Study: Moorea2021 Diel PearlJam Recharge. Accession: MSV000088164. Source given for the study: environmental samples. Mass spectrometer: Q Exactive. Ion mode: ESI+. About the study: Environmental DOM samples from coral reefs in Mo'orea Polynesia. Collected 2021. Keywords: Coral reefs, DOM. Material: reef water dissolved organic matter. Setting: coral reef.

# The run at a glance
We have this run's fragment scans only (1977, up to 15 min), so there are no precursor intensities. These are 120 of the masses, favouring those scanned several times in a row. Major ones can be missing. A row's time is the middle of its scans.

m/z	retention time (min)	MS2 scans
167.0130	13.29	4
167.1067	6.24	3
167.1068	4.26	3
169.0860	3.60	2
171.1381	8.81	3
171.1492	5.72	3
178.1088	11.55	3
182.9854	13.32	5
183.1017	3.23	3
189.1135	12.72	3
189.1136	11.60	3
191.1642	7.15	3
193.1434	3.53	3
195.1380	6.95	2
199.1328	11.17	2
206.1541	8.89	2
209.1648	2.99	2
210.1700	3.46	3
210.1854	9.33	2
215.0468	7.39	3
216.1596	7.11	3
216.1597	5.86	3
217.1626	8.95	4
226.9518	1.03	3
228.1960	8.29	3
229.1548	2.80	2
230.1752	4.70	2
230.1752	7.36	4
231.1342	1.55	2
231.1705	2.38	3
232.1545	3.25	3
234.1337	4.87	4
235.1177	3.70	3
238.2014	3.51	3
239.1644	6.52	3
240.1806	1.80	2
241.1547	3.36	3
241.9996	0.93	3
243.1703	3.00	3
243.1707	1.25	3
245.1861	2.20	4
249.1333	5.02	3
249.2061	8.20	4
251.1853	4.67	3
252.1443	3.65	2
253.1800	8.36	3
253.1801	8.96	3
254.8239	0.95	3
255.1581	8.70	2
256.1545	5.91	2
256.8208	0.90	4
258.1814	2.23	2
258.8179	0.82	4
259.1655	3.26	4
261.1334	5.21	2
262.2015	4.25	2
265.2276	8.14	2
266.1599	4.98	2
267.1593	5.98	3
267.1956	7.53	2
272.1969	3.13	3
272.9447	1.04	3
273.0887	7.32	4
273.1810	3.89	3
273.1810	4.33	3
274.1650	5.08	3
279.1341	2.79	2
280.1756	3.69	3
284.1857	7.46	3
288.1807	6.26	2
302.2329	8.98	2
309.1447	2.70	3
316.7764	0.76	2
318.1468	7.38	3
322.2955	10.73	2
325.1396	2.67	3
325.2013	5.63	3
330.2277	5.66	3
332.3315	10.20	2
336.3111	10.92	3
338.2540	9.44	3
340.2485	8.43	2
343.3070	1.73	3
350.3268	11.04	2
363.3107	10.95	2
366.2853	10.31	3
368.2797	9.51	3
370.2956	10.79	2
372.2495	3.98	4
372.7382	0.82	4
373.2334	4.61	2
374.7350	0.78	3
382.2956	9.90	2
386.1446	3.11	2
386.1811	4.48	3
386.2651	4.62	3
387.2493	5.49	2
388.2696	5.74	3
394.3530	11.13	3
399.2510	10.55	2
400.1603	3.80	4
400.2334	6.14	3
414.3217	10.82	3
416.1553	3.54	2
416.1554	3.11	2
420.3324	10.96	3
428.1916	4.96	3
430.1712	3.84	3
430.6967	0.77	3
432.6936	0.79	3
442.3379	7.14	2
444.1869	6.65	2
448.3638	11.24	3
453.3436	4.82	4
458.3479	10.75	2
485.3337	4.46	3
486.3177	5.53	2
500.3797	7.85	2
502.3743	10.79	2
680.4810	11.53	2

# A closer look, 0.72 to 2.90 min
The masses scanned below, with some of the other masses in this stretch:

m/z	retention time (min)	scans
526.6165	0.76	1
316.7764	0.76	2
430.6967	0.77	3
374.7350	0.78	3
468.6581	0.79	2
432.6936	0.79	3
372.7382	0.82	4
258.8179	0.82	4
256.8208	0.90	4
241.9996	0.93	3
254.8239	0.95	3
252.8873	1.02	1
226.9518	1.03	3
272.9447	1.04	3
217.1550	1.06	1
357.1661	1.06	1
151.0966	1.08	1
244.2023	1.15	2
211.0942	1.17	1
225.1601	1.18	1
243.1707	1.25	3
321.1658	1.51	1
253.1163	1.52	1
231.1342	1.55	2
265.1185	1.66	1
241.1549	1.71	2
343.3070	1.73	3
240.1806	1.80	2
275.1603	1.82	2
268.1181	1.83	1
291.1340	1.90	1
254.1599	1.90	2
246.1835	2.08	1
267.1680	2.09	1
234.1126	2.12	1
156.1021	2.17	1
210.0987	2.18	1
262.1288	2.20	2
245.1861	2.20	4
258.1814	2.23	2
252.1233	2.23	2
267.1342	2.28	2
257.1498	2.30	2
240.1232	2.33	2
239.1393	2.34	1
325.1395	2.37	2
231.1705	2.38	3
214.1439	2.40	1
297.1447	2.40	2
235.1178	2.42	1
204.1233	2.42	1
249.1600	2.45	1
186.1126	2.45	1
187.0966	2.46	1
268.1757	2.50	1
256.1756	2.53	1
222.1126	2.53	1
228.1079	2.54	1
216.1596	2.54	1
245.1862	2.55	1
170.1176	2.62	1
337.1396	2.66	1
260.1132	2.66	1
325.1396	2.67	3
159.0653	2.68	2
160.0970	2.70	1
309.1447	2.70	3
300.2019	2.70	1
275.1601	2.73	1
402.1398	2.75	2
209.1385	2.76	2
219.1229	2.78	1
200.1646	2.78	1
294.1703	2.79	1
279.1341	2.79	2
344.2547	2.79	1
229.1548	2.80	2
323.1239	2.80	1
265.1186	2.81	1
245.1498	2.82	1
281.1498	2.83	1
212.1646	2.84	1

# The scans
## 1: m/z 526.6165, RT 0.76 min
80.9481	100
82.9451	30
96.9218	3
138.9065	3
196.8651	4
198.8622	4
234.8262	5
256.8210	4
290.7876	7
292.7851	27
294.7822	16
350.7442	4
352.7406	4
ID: Reads as inorganic or metal-containing ion.

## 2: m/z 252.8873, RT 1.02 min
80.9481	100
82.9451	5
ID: Reads as inorganic or metal-containing ion.

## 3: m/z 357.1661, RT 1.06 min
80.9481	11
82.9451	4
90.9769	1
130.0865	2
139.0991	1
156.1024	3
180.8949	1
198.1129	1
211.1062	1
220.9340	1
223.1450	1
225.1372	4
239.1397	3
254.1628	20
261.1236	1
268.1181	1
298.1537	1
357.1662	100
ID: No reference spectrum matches. No formula scored well. By mass alone: 156.1024 C8H14NO2+, 130.0865 C6H12NO2+.

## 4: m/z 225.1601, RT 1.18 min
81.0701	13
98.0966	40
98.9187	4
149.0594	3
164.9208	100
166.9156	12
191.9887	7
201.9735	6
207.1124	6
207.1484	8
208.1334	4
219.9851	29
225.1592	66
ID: Ion formula probably C12H21N2O2+.

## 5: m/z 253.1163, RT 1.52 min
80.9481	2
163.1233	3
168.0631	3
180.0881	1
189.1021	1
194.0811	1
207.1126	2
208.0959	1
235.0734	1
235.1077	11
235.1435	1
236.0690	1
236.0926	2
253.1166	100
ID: C10H18N2NaO4+; most likely C10H18N2O4 as [M+Na]+. No structure assigned.

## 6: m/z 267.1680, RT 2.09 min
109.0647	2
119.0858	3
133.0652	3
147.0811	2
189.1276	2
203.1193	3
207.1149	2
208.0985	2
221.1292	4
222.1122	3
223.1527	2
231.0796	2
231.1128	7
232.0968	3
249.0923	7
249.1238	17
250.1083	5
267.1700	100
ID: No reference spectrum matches. No formula scored well.

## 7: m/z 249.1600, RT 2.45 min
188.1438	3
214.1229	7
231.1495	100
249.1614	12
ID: C14H21N2O2+; most likely C14H20N2O2 as [M+H]+. No structure assigned.
Peak assignments:
214.1229 = C14H16NO+ (loss of H2O + NH3)
231.1495 = C14H19N2O+ (loss of H2O)
249.1614 = C14H21N2O2+ (precursor)

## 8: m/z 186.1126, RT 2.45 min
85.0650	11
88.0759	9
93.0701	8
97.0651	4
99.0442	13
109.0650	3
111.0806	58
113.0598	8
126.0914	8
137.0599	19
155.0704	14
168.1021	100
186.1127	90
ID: The ion is C9H16NO3+.
Peak assignments:
85.0650 = C5H9O+
88.0759 = C4H10NO+ (loss of C5H6O2)
93.0701 = C7H9+ (loss of C2H7NO3)
97.0651 = C6H9O+ (loss of C3H7NO2)
99.0442 = C5H7O2+ (loss of C4H9NO)
111.0806 = C7H11O+ (loss of C2H5NO2)
113.0598 = C6H9O2+ (loss of C3H7NO)
126.0914 = C7H12NO+ (loss of C2H4O2)
137.0599 = C8H9O2+
155.0704 = C8H11O3+ (loss of CH5N)
168.1021 = C9H14NO2+ (loss of H2O)
186.1127 = C9H16NO3+ (precursor)

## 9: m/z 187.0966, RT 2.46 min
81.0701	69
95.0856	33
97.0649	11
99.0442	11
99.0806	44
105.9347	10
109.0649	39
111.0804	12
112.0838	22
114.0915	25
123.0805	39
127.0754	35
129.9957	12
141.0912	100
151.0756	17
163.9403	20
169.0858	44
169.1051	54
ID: C9H15O4+; most likely C9H14O4 as [M+H]+. No structure assigned.
Peak assignments:
81.0701 = C6H9+
95.0856 = C7H11+ (loss of C2H4O4)
97.0649 = C6H9O+ (loss of C3H6O3)
99.0442 = C5H7O2+ (loss of C4H8O2)
99.0806 = C6H11O+ (loss of C3H4O3)
109.0649 = C7H9O+ (loss of C2H6O3)
111.0804 = C7H11O+ (loss of C2H4O3)
123.0805 = C8H11O+ (loss of CH2O2 + H2O)
127.0754 = C7H11O2+ (loss of C2H4O2)
141.0912 = C8H13O2+ (loss of CH2O2)
151.0756 = C9H11O2+ (loss of 2 H2O)
169.0858 = C9H13O3+ (loss of H2O)

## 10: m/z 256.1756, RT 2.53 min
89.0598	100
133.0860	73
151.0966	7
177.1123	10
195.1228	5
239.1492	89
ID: Best structure, with high confidence: pentaethylene glycol, OCCOCCOCCOCCOCCO (C10H22O6, [M+NH4]+). Class: Organooxygen compounds.
Ranked candidates for C10H22O6 [M+NH4]+:
pentaethylene glycol, OCCOCCOCCOCCOCCO: 91%
something else: 9%
Peak assignments:
89.0598 = C4H9O2+ (*CCOCCO)
133.0860 = C6H13O3+ (*CCOCCOCCO)
151.0966 = C6H15O4+ (*OCCOCCOCCO)
177.1123 = C8H17O4+ (*CCOCCOCCOCCO)
195.1228 = C8H19O5+ (*OCCOCCOCCOCCO)
239.1492 = C10H23O6+ (loss of NH3)

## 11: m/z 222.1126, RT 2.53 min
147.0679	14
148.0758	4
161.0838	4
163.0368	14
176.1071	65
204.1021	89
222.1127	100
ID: The ion is C12H16NO3+.
Peak assignments:
147.0679 = C9H9NO+•
148.0758 = C9H10NO+ (loss of C3H6O2)
176.1071 = C11H14NO+ (loss of CH2O2)
204.1021 = C12H14NO2+ (loss of H2O)
222.1127 = C12H16NO3+ (precursor)

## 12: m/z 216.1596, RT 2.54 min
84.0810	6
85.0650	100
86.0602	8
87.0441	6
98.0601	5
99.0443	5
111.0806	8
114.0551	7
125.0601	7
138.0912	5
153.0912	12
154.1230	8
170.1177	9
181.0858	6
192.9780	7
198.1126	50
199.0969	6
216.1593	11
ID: The ion is C11H22NO3+.
Peak assignments:
84.0810 = C5H10N+
85.0650 = C5H9O+
86.0602 = C4H8NO+
87.0441 = C4H7O2+
98.0601 = C5H8NO+
99.0443 = C5H7O2+
111.0806 = C7H11O+
114.0551 = C5H8NO2+
138.0912 = C8H12NO+
153.0912 = C9H13O2+
154.1230 = C9H16NO+ (loss of C2H6O2)
170.1177 = C9H16NO2+ (loss of C2H6O)
216.1593 = C11H22NO3+ (precursor)

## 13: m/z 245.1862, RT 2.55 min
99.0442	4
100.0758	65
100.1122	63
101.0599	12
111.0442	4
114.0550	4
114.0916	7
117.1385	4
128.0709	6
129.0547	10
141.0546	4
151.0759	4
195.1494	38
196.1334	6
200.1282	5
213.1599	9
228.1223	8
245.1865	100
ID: C12H25N2O3+; most likely C12H24N2O3 as [M+H]+. No structure assigned. Class: Fatty Acyls.
Peak assignments:
99.0442 = C5H7O2+
100.0758 = C5H10NO+
100.1122 = C6H14N+
101.0599 = C5H9O2+
111.0442 = C6H7O2+
114.0550 = C5H8NO2+
114.0916 = C6H12NO+
117.1385 = C6H17N2+
128.0709 = C6H10NO2+
129.0547 = C6H9O3+
195.1494 = C11H19N2O+
196.1334 = C11H18NO2+
200.1282 = C10H18NO3+ (loss of C2H7N)
213.1599 = C11H21N2O2+ (loss of CH4O)
245.1865 = C12H25N2O3+ (precursor)

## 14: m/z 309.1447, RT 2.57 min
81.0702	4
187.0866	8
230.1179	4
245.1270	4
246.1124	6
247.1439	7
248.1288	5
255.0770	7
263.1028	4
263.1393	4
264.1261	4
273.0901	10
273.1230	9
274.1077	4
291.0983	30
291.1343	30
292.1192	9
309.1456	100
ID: The ion is C15H21N2O5+.
Peak assignments:
81.0702 = C6H9+
187.0866 = C11H11N2O+
230.1179 = C14H16NO2+ (loss of CH5NO3)
246.1124 = C14H16NO3+ (loss of CH5NO2)
247.1439 = C14H19N2O2+ (loss of CH2O3)
248.1288 = C14H18NO3+ (loss of CH3NO2)
263.1028 = C13H15N2O4+ (loss of C2H6O)
263.1393 = C14H19N2O3+ (loss of CH2O2)
273.1230 = C15H17N2O3+ (loss of 2 H2O)
274.1077 = C15H16NO4+ (loss of H2O + NH3)
291.1343 = C15H19N2O4+ (loss of H2O)
292.1192 = C15H18NO5+ (loss of NH3)
309.1456 = C15H21N2O5+ (precursor)

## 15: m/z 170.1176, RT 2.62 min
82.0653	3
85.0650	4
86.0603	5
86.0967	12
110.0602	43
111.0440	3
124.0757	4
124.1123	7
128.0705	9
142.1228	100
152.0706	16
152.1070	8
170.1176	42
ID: The ion is C9H16NO2+. Class: Fatty Acyls.
Peak assignments:
85.0650 = C5H9O+ (loss of C4H7NO)
86.0603 = C4H8NO+ (loss of C5H8O)
86.0967 = C5H12N+ (loss of C4H4O2)
110.0602 = C6H8NO+ (loss of C3H8O)
124.0757 = C7H10NO+ (loss of C2H6O)
124.1123 = C8H14N+ (loss of CH2O2)
128.0705 = C6H10NO2+ (loss of C3H6)
142.1228 = C8H16NO+ (loss of CO)
152.1070 = C9H14NO+ (loss of H2O)
170.1176 = C9H16NO2+ (precursor)

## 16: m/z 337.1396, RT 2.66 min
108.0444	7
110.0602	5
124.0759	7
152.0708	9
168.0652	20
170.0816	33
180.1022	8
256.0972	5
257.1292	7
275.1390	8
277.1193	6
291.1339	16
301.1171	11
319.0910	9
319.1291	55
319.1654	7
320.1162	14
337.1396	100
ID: C16H21N2O6+; most likely C16H20N2O6 as [M+H]+. No structure assigned.
Peak assignments:
108.0444 = C6H6NO+
110.0602 = C6H8NO+
124.0759 = C7H10NO+
152.0708 = C8H10NO2+
168.0652 = C8H10NO3+
170.0816 = C8H12NO3+
180.1022 = C10H14NO2+
256.0972 = C15H14NO3+
257.1292 = C15H17N2O2+ (loss of CH4O4)
275.1390 = C15H19N2O3+ (loss of CH2O3)
277.1193 = C14H17N2O4+ (loss of C2H4O2)
291.1339 = C15H19N2O4+ (loss of CH2O2)
319.1291 = C16H19N2O5+ (loss of H2O)
337.1396 = C16H21N2O6+ (precursor)

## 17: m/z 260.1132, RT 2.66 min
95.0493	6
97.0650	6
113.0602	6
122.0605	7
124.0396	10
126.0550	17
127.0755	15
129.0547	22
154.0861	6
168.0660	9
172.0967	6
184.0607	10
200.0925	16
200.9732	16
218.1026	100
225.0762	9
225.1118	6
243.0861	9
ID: The ion is C11H18NO6+.
Peak assignments:
95.0493 = C6H7O+
97.0650 = C6H9O+
113.0602 = C6H9O2+
122.0605 = C7H8NO+
124.0396 = C6H6NO2+
126.0550 = C6H8NO2+
127.0755 = C7H11O2+
129.0547 = C6H9O3+
154.0861 = C8H12NO2+
168.0660 = C8H10NO3+ (loss of C3H8O3)
172.0967 = C8H14NO3+ (loss of C3H4O3)
184.0607 = C8H10NO4+ (loss of C3H8O2)
200.0925 = C9H14NO4+ (loss of C2H4O2)
218.1026 = C9H16NO5+ (loss of C2H2O)
225.0762 = C11H13O5+ (loss of H2O + NH3)
243.0861 = C11H15O6+ (loss of NH3)

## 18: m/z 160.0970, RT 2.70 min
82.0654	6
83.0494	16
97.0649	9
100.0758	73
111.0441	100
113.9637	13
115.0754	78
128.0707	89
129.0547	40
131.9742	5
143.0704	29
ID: C7H14NO3+; most likely C7H13NO3 as [M+H]+. No structure assigned. Class: Fatty Acyls.
Peak assignments:
82.0654 = C5H8N+ (loss of C2H6O3)
83.0494 = C5H7O+ (loss of C2H7NO2)
97.0649 = C6H9O+ (loss of CH5NO2)
100.0758 = C5H10NO+ (loss of C2H4O2)
111.0441 = C6H7O2+
115.0754 = C6H11O2+ (loss of CH3NO)
128.0707 = C6H10NO2+ (loss of CH4O)
129.0547 = C6H9O3+ (loss of CH5N)
143.0704 = C7H11O3+ (loss of NH3)

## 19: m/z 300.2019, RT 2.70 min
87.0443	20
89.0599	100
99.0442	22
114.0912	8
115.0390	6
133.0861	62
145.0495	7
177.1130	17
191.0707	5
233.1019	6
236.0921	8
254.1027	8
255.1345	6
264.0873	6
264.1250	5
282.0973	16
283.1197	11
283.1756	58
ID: Best structure, with high confidence: Hexaethylene glycol, OCCOCCOCCOCCOCCOCCO (C12H26O7, [M+NH4]+). Class: Organooxygen compounds.
Ranked candidates for C12H26O7 [M+NH4]+:
Hexaethylene glycol, OCCOCCOCCOCCOCCOCCO: 90%
something else: 10%
Peak assignments:
87.0443 = C4H7O2+
89.0599 = C4H9O2+ (*CCOCCO)
99.0442 = C5H7O2+
115.0390 = C5H7O3+
133.0861 = C6H13O3+ (*CCOCCOCCO)
145.0495 = C6H9O4+
283.1756 = C12H27O7+ (loss of NH3)

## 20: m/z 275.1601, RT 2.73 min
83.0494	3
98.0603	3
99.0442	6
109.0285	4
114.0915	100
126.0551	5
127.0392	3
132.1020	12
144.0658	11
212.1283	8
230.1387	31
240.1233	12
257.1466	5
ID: C12H23N2O5+; most likely C12H22N2O5 as [M+H]+. No structure assigned.
Peak assignments:
99.0442 = C5H7O2+
109.0285 = C6H5O2+
114.0915 = C6H12NO+
126.0551 = C6H8NO2+
132.1020 = C6H14NO2+
144.0658 = C6H10NO3+
212.1283 = C11H18NO3+ (loss of CH5NO2)
230.1387 = C11H20NO4+ (loss of CH3NO)
240.1233 = C12H18NO4+ (loss of H2O + NH3)

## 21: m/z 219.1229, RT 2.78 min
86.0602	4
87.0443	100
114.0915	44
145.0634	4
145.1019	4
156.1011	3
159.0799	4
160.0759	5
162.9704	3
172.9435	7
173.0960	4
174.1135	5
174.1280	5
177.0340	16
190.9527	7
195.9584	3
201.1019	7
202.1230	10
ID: The ion is C10H19O5+. Another ion of the same compound would help confirm this.
Peak assignments:
87.0443 = C4H7O2+

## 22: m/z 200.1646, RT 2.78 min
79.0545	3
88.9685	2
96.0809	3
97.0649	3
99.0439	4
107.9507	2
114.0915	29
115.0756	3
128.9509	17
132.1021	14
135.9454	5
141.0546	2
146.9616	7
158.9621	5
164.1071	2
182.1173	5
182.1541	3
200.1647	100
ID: C11H22NO2+; most likely C11H21NO2 as [M+H]+. No structure assigned.
Peak assignments:
79.0545 = C6H7+
96.0809 = C6H10N+
97.0649 = C6H9O+
99.0439 = C5H7O2+
114.0915 = C6H12NO+ (loss of C5H10O)
115.0756 = C6H11O2+ (loss of C5H11N)
132.1021 = C6H14NO2+ (loss of C5H8)
182.1541 = C11H20NO+ (loss of H2O)
200.1647 = C11H22NO2+ (precursor)

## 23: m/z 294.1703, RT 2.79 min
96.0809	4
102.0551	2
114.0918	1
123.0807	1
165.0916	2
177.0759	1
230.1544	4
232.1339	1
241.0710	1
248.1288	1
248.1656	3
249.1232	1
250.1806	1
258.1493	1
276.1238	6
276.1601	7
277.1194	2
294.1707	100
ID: The ion is C16H24NO4+.
Peak assignments:
96.0809 = C6H10N+
102.0551 = C4H8NO2+
114.0918 = C6H12NO+
123.0807 = C8H11O+
165.0916 = C10H13O2+
230.1544 = C15H20NO+ (loss of CH2O2 + H2O)
232.1339 = C14H18NO2+ (loss of C2H6O2)
248.1288 = C14H18NO3+ (loss of C2H6O)
248.1656 = C15H22NO2+ (loss of CH2O2)
250.1806 = C15H24NO2+ (loss of CO2)
258.1493 = C16H20NO2+ (loss of 2 H2O)
276.1601 = C16H22NO3+ (loss of H2O)
294.1707 = C16H24NO4+ (precursor)

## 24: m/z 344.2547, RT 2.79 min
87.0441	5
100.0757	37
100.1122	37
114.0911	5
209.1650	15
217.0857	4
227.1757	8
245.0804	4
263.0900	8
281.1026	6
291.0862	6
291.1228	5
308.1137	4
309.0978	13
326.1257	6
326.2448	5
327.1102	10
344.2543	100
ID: C17H34N3O4+; most likely C17H33N3O4 as [M+H]+. No structure assigned.
Peak assignments:
87.0441 = C4H7O2+
100.0757 = C5H10NO+
100.1122 = C6H14N+
114.0911 = C6H12NO+
209.1650 = C12H21N2O+
227.1757 = C12H23N2O2+
326.2448 = C17H32N3O3+ (loss of H2O)
344.2543 = C17H34N3O4+ (precursor)

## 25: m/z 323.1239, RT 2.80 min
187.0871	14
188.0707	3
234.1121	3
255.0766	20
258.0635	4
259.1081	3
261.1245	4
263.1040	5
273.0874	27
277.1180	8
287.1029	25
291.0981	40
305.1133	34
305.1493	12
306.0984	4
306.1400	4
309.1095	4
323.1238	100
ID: C15H19N2O6+; most likely C15H18N2O6 as [M+H]+. No structure assigned.
Peak assignments:
187.0871 = C11H11N2O+
188.0707 = C11H10NO2+
234.1121 = C13H16NO3+ (loss of C2H3NO3)
255.0766 = C14H11N2O3+
259.1081 = C14H15N2O3+ (loss of CH2O2 + H2O)
261.1245 = C14H17N2O3+ (loss of CH2O3)
273.0874 = C14H13N2O4+
277.1180 = C14H17N2O4+ (loss of CH2O2)
287.1029 = C15H15N2O4+ (loss of 2 H2O)
291.0981 = C14H15N2O5+ (loss of CH4O)
305.1133 = C15H17N2O5+ (loss of H2O)
306.0984 = C15H16NO6+ (loss of NH3)
309.1095 = C14H17N2O6+ (loss of CH2)
323.1238 = C15H19N2O6+ (precursor)

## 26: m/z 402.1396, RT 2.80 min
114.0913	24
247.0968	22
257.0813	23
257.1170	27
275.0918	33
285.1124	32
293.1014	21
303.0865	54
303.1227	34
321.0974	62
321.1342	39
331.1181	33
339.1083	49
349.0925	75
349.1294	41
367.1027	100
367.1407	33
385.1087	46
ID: The ion is C17H24NO10+.
Peak assignments:
247.0968 = C14H15O4+
257.0813 = C15H13O4+
257.1170 = C16H17O3+
275.0918 = C15H15O5+
293.1014 = C15H17O6+
303.0865 = C16H15O6+
321.0974 = C16H17O7+
339.1083 = C16H19O8+ (loss of CH5NO2)
349.0925 = C17H17O8+ (loss of 2 H2O + NH3)
367.1027 = C17H19O9+ (loss of H2O + NH3)

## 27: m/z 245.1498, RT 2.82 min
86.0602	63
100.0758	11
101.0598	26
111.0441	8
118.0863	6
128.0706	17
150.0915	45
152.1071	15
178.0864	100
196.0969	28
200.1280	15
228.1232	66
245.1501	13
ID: The ion is C11H21N2O4+.
Peak assignments:
86.0602 = C4H8NO+
100.0758 = C5H10NO+
101.0598 = C5H9O2+
111.0441 = C6H7O2+
118.0863 = C5H12NO2+
128.0706 = C6H10NO2+
150.0915 = C9H12NO+
152.1071 = C9H14NO+ (loss of C2H7NO3)
178.0864 = C10H12NO2+
196.0969 = C10H14NO3+
200.1280 = C10H18NO3+ (loss of CH3NO)
228.1232 = C11H18NO4+ (loss of NH3)
245.1501 = C11H21N2O4+ (precursor)

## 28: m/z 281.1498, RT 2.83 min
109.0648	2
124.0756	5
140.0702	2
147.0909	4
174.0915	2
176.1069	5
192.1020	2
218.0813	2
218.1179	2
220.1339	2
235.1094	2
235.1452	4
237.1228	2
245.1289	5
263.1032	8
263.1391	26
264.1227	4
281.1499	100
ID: The ion is C14H21N2O4+.
Peak assignments:
109.0648 = C7H9O+
124.0756 = C7H10NO+
140.0702 = C7H10NO2+
147.0909 = C9H11N2+
174.0915 = C11H12NO+
176.1069 = C11H14NO+
192.1020 = C11H14NO2+ (loss of C3H7NO2)
218.0813 = C12H12NO3+
218.1179 = C13H16NO2+ (loss of CH5NO2)
220.1339 = C13H18NO2+ (loss of CH3NO2)
235.1452 = C13H19N2O2+ (loss of CH2O2)
237.1228 = C12H17N2O3+ (loss of C2H4O)
245.1289 = C14H17N2O2+ (loss of 2 H2O)
263.1391 = C14H19N2O3+ (loss of H2O)
264.1227 = C14H18NO4+ (loss of NH3)
281.1499 = C14H21N2O4+ (precursor)

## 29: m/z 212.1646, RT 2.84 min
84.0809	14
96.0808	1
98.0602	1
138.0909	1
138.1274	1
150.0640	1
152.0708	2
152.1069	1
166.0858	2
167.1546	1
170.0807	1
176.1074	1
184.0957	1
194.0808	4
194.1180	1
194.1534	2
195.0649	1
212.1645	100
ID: C12H22NO2+; most likely C12H21NO2 as [M+H]+. No structure assigned.
Peak assignments:
84.0809 = C5H10N+
96.0808 = C6H10N+
98.0602 = C5H8NO+
138.0909 = C8H12NO+ (loss of C4H10O)
138.1274 = C9H16N+ (loss of C3H6O2)
152.1069 = C9H14NO+ (loss of C3H8O)
194.1534 = C12H20NO+ (loss of H2O)
212.1645 = C12H22NO2+ (precursor)

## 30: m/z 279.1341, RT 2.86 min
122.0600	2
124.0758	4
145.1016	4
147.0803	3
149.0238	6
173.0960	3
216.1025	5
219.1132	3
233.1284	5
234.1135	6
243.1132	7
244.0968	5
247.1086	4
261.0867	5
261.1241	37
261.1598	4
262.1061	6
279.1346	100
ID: The ion is C14H19N2O4+.
Peak assignments:
122.0600 = C7H8NO+
124.0758 = C7H10NO+
145.1016 = C11H13+
147.0803 = C10H11O+
149.0238 = C8H5O3+
173.0960 = C12H13O+
216.1025 = C13H14NO2+ (loss of CH5NO2)
219.1132 = C12H15N2O2+ (loss of C2H4O2)
233.1284 = C13H17N2O2+ (loss of CH2O2)
234.1135 = C13H16NO3+ (loss of CH3NO)
243.1132 = C14H15N2O2+ (loss of 2 H2O)
244.0968 = C14H14NO3+ (loss of H2O + NH3)
247.1086 = C13H15N2O3+ (loss of CH4O)
261.1241 = C14H17N2O3+ (loss of H2O)
279.1346 = C14H19N2O4+ (precursor)

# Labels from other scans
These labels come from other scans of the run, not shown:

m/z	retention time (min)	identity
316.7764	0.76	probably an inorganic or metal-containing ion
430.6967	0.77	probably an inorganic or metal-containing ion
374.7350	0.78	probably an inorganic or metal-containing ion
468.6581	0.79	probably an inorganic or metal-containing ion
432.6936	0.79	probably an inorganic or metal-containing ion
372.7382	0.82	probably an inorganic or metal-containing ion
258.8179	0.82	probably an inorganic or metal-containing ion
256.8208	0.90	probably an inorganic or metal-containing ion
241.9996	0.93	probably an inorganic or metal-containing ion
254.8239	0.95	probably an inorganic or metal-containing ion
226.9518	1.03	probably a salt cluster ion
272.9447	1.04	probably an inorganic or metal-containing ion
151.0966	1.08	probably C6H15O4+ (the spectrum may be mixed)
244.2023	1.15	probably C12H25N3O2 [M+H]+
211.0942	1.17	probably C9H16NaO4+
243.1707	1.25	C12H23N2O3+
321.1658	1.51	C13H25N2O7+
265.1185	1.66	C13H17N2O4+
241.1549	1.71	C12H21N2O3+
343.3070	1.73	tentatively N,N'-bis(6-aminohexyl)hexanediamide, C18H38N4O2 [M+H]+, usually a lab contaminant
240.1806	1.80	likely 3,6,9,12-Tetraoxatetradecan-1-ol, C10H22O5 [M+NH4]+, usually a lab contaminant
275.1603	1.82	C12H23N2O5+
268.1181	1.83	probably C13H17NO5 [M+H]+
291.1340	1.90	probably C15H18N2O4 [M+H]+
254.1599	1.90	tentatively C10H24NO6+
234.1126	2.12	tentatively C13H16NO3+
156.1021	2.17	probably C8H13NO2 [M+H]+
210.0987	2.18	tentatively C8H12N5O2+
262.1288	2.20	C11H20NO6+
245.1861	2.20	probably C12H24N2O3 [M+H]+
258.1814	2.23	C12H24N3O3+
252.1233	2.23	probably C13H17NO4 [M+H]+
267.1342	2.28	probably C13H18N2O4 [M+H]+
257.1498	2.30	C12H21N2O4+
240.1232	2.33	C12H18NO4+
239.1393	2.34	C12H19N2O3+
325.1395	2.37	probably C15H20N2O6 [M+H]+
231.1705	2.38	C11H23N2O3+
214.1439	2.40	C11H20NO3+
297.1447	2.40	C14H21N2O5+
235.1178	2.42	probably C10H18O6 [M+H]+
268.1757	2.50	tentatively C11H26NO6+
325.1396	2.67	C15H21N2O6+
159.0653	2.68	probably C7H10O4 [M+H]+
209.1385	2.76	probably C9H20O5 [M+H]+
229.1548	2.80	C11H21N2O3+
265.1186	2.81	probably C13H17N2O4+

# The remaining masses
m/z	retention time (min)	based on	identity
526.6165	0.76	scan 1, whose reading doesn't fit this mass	not assigned
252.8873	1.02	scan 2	probably an inorganic or metal-containing ion
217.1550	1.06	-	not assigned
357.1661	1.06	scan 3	not assigned
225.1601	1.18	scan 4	tentatively C12H21N2O2+
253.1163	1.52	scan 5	probably C10H18N2O4 [M+Na]+
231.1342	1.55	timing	probably [M+H]+ of the molecule that gives 253.1163 (C10H18N2O4)
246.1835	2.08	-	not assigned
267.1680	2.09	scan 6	not assigned
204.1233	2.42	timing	probably [M+NH4]+ of the molecule that gives 187.0966 (C9H14O4)
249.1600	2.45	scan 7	probably C14H20N2O2 [M+H]+
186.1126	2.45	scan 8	C9H16NO3+
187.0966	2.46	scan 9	probably C9H14O4 [M+H]+
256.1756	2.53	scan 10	pentaethylene glycol, C10H22O6 [M+NH4]+, usually a lab contaminant
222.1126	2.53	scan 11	C12H16NO3+
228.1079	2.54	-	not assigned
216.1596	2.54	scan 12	C11H22NO3+
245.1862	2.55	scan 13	probably C12H24N2O3 [M+H]+
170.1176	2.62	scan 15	C9H16NO2+
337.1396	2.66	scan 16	probably C16H20N2O6 [M+H]+
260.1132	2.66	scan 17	C11H18NO6+
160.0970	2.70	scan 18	probably C7H13NO3 [M+H]+
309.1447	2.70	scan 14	C15H21N2O5+
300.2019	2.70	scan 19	Hexaethylene glycol, C12H26O7 [M+NH4]+, usually a lab contaminant
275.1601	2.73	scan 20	probably C12H22N2O5 [M+H]+
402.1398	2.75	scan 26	C17H24NO10+
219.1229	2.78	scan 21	probably C10H19O5+
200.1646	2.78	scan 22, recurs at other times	probably C11H21NO2 [M+H]+ (perhaps background, or a peak's tail)
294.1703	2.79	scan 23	C16H24NO4+
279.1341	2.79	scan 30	C14H19N2O4+
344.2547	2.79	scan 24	probably C17H33N3O4 [M+H]+
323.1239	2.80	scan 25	probably C15H18N2O6 [M+H]+
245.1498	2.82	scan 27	C11H21N2O4+
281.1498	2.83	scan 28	C14H21N2O4+
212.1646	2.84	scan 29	probably C12H21NO2 [M+H]+

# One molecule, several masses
- At 1.52 min, 2 masses probably come from one molecule, C10H18N2O4: 253.1163 [M+Na]+ and 231.1342 [M+H]+.
- At 2.46 min, 2 masses probably come from one molecule, C9H14O4: 187.0966 [M+H]+ and 204.1233 [M+NH4]+.